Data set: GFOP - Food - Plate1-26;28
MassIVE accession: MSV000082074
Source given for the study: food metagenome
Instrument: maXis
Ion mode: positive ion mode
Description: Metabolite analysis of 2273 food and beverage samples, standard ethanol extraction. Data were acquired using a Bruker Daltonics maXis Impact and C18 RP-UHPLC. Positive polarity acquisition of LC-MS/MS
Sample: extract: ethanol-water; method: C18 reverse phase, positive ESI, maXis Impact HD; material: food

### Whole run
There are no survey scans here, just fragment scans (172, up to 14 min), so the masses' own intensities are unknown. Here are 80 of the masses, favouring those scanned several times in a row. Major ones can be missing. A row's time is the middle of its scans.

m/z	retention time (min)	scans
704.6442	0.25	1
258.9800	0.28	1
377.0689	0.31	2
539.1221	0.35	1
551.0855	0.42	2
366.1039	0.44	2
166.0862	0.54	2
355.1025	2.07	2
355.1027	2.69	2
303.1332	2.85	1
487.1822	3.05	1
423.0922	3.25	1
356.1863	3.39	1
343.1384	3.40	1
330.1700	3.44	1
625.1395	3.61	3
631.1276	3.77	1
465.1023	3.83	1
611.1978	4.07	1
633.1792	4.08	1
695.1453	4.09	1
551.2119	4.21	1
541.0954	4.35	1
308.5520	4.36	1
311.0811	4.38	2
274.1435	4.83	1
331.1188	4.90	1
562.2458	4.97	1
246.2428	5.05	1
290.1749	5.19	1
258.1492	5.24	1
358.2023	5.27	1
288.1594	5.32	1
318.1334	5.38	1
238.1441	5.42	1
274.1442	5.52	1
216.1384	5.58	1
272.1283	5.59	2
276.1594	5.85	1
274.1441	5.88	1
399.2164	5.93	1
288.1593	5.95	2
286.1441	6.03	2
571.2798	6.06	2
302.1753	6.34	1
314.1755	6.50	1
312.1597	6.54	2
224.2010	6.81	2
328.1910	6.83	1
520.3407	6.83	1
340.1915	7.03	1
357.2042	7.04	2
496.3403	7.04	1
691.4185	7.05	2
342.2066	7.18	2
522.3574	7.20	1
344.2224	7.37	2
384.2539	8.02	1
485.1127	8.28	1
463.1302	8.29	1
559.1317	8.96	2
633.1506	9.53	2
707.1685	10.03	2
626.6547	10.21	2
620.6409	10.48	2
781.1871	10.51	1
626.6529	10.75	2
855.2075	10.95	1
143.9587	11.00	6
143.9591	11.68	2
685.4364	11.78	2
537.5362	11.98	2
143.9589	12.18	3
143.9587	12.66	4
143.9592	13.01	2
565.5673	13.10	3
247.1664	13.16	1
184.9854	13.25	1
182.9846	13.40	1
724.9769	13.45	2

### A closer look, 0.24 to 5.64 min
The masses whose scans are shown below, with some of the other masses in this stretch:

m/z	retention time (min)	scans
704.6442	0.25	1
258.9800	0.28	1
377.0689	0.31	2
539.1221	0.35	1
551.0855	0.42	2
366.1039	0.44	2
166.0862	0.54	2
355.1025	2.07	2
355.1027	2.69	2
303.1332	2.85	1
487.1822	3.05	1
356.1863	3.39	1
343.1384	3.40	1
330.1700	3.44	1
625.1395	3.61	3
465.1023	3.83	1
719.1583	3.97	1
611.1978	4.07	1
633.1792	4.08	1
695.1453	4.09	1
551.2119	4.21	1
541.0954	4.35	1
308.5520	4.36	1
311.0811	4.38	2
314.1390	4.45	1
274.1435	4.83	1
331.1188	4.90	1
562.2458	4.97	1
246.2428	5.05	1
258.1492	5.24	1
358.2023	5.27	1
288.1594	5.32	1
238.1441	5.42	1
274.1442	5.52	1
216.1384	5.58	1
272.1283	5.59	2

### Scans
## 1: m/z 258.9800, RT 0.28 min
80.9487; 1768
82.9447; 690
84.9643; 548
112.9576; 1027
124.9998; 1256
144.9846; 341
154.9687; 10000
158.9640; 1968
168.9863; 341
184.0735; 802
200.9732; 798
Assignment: Likely inorganic or metal-containing ion. Confidence 0.80.

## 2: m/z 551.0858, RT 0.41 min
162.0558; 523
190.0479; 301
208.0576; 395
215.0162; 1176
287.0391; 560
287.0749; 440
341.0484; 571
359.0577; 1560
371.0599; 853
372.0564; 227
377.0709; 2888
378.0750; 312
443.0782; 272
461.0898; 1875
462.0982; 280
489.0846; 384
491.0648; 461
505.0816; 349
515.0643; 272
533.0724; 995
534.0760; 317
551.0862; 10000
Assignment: Likely formula C18H24O18 ([M+Na]+, ion C18H24NaO18+). Confidence 0.95.
Possible structures for C18H24O18 [M+Na]+ (probability): 8% O=C(O)CC(O)(CC(=O)OCC1OC(O)C(OC(=O)CC(O)(CC(=O)O)C(=O)O)C(O)C1O)C(=O)O (in silico) | 6% O=C(O)CC(O)(CC(=O)OCC1OC(OC(CC(=O)O)(CC(=O)O)C(=O)O)C(O)C(O)C1O)C(=O)O (in silico) | 4% O=CC(OC(=O)CC(CC(=O)O)(OC(=O)CC(O)(CC(=O)O)C(=O)O)C(=O)O)C(O)C(O)C(O)CO | 82% something else
Assigned peaks: 215.0162: C6H8NaO7+ | 287.0391: C11H11O9+ | 287.0749: C10H16NaO8+ | 341.0484: C12H14NaO10+ | 359.0577: C12H16NaO11+ | 377.0709: C14H17O12+ | 443.0782: C16H20NaO13+ | 461.0898: C16H22NaO14+ loss of C2H2O4 | 489.0846: C17H22NaO15+ loss of CH2O3 | 491.0648: C16H20NaO16+ loss of C2H4O2 | 505.0816: C17H22NaO16+ loss of CH2O2 | 551.0862: C18H24NaO18+ (precursor)

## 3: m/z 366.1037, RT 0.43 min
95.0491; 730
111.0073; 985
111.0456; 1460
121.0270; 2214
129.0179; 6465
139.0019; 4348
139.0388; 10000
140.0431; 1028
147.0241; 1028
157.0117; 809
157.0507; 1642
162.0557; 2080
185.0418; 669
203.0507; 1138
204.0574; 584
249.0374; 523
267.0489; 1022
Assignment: By mass alone: 157.0507 C8H5N4+, 139.0388 C7H7O3+, 111.0073 C5H3O3+, 95.0491 C6H7O+.

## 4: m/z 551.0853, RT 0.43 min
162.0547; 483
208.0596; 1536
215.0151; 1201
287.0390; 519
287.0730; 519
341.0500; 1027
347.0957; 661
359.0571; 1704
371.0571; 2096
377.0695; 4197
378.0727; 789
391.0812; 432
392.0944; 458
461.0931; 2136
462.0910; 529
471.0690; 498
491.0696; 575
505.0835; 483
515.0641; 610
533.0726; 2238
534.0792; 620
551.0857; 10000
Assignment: Likely formula C18H24O18 ([M+Na]+, ion C18H24NaO18+).

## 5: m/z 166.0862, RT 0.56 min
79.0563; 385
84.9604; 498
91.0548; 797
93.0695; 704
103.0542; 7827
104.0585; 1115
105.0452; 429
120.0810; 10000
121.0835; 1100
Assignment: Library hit: Phenylalanine; C9H11NO2; [M+H]+; NC(Cc1ccccc1)C(=O)O. Compound class: Organic acids and derivatives > Carboxylic acids and derivatives.
Assigned peaks: 91.0548: C7H7+ benzyl/tropylium | 93.0695: C7H9+ (piece *Cc1ccccc1) | 103.0542: C8H7+ loss of CH5NO2 | 120.0810: C8H10N+ phenylalanine immonium

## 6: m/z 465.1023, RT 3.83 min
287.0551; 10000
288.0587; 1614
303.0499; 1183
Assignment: Composition C21H21O12+; not identified further. Confidence 1.00. Likely class: Flavonoids.
Assigned peaks: 287.0551: C15H11O6+ | 303.0499: C15H11O7+

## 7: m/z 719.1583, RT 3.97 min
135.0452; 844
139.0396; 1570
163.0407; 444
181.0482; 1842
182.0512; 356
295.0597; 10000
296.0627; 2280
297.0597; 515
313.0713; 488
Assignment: Tentative composition C36H31O16+. Confidence 0.70.
Assigned peaks: 135.0452: C8H7O2+ | 139.0396: C7H7O3+ | 295.0597: C17H11O5+ | 297.0597: C13H13O8+ | 313.0713: C17H13O6+

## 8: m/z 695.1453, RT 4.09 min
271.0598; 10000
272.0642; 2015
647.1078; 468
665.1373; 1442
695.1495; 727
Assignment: Likely formula C30H30O19 ([M+H]+, ion C30H31O19+). Confidence 0.74.
Assigned peaks: 271.0598: C15H11O5+ | 665.1373: C29H29O18+ loss of CH2O | 695.1495: C30H31O19+ (precursor)

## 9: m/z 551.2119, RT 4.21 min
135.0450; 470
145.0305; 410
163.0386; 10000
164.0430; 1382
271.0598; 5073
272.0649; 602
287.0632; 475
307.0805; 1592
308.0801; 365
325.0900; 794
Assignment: Likely formula C27H34O12 ([M+H]+, ion C27H35O12+). Confidence 0.89.
Possible structures for C27H34O12 [M+H]+ (probability): 35% O=C(O)CC1CCC(=O)C1CC=CCCOC1OC(COC(=O)C=Cc2ccc(O)c(O)c2)C(O)C(O)C1O | 65% something else
Assigned peaks: 135.0450: C8H7O2+ | 163.0386: C9H7O3+ | 271.0598: C15H11O5+ | 307.0805: C15H15O7+

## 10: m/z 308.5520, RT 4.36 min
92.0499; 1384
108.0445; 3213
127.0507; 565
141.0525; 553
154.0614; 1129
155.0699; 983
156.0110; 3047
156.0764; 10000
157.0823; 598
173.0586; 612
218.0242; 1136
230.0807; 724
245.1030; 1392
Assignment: By mass alone: 108.0445 C6H6NO+, 92.0499 C6H6N+.

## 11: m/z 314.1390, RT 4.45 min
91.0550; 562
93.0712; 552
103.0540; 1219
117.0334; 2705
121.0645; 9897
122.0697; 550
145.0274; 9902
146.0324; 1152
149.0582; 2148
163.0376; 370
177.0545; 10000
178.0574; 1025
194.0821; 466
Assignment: Level 2: feruloyltyramine | C18H19NO4 | [M+H]+ | COc1cc(C=CC(=O)NCCc2ccc(O)cc2)ccc1O. Compound class: Benzenoids / Phenols.
Assigned peaks: 91.0550: C7H7+ benzyl/tropylium | 103.0540: C8H7+ | 117.0334: C8H5O+ | 121.0645: C8H9O+ (piece *CCc1ccc(O)cc1) | 177.0545: C10H9O3+ feruloyl acylium | 194.0821: C10H12NO3+ (piece *NC(=O)C=Cc1ccc(O)c(OC)c1)

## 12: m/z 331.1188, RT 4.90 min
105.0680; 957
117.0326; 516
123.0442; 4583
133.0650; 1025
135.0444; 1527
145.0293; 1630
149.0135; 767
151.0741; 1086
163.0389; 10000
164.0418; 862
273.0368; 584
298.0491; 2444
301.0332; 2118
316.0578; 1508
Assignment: By mass alone: 123.0442 C7H7O2+.

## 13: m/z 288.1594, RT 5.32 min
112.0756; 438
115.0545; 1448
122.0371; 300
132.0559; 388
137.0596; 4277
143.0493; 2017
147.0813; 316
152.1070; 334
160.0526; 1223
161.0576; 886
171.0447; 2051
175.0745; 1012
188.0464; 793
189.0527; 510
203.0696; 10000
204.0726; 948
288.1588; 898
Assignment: Composition C17H22NO3+; not identified further. Confidence 1.00. Likely class: Phenols.
Assigned peaks: 112.0756: C6H10NO+ | 115.0545: C9H7+ | 137.0596: C8H9O2+ | 143.0493: C10H7O+ | 160.0526: C10H8O2+• | 171.0447: C11H7O2+ | 175.0745: C11H11O2+ | 203.0696: C12H11O3+ loss of C5H11N | 288.1588: C17H22NO3+ (precursor)

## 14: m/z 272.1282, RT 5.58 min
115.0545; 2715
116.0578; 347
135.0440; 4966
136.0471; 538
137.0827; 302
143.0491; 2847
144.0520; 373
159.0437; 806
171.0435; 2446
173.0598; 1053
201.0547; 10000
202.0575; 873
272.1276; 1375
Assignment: Piperyline, C16H17NO3, [M+H]+, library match (level 2). SMILES O=C(C=CC=Cc1ccc2c(c1)OCO2)N1CCCC1. Belongs to Organoheterocyclic compounds / Benzodioxoles.
Assigned peaks: 115.0545: C9H7+ | 135.0440: C8H7O2+ | 143.0491: C10H7O+ | 159.0437: C10H7O2+ | 171.0435: C11H7O2+ | 173.0598: C11H9O2+ (piece *C=CC=Cc1ccc2c(c1)OCO2) | 201.0547: C12H9O3+ (piece *C(=O)C=CC=Cc1ccc2c(c1)OCO2) | 272.1276: C16H18NO3+ (precursor)

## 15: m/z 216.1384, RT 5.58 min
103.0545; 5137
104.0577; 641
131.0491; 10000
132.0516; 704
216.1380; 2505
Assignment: Composition C14H18NO+; not identified further. Confidence 1.00. Likely class: Cinnamic acids and derivatives.
Assigned peaks: 103.0545: C8H7+ | 131.0491: C9H7O+ loss of C5H11N | 216.1380: C14H18NO+ (precursor)

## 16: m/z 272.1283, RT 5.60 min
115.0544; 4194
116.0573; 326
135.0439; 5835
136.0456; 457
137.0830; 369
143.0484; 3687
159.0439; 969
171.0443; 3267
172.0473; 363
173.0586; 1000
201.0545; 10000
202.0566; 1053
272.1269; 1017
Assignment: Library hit: Piperyline; C16H17NO3; [M+H]+; O=C(C=CC=Cc1ccc2c(c1)OCO2)N1CCCC1. Class: Benzodioxoles.
Assigned peaks: 115.0544: C9H7+ | 135.0439: C8H7O2+ | 143.0484: C10H7O+ | 159.0439: C10H7O2+ | 171.0443: C11H7O2+ | 201.0545: C12H9O3+ (piece *C(=O)C=CC=Cc1ccc2c(c1)OCO2) | 272.1269: C16H18NO3+ (precursor)

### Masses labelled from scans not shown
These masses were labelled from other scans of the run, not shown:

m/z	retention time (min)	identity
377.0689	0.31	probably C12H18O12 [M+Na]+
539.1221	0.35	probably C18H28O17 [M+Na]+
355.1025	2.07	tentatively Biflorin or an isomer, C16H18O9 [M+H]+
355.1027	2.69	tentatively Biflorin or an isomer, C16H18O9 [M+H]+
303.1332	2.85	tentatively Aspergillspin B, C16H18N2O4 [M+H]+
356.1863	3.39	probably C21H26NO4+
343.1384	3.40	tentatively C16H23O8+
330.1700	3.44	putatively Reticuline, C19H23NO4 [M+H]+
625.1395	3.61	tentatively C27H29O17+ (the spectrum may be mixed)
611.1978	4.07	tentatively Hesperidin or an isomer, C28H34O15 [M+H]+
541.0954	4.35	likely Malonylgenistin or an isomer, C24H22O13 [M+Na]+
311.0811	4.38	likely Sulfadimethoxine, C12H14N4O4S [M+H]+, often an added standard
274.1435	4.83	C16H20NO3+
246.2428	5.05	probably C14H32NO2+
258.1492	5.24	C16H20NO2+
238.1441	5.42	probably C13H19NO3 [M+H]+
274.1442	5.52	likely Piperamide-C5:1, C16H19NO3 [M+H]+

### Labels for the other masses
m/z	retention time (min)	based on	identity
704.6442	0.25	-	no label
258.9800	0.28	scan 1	probably an inorganic or metal-containing ion
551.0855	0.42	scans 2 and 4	probably C18H24O18 [M+Na]+
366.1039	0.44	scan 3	no label
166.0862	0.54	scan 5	putatively Phenylalanine, C9H11NO2 [M+H]+
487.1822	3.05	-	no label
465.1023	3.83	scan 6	C21H21O12+
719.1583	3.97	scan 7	tentatively C36H31O16+
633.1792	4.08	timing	probably [M+Na]+ of the molecule that gives 611.1978 (tentatively Hesperidin or an isomer)
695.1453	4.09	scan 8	probably C30H30O19 [M+H]+
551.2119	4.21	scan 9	probably C27H34O12 [M+H]+
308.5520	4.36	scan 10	no label
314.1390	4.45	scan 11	putatively feruloyltyramine, C18H19NO4 [M+H]+
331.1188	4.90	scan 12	no label
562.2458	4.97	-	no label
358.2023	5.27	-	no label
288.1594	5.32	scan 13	C17H22NO3+
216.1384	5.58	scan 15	C14H18NO+
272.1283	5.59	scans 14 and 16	putatively Piperyline, C16H17NO3 [M+H]+

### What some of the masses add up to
- At 4.07 min, 2 masses probably come from one molecule, tentatively Hesperidin or an isomer (C28H34O15): 611.1978 [M+H]+ and 633.1792 [M+Na]+.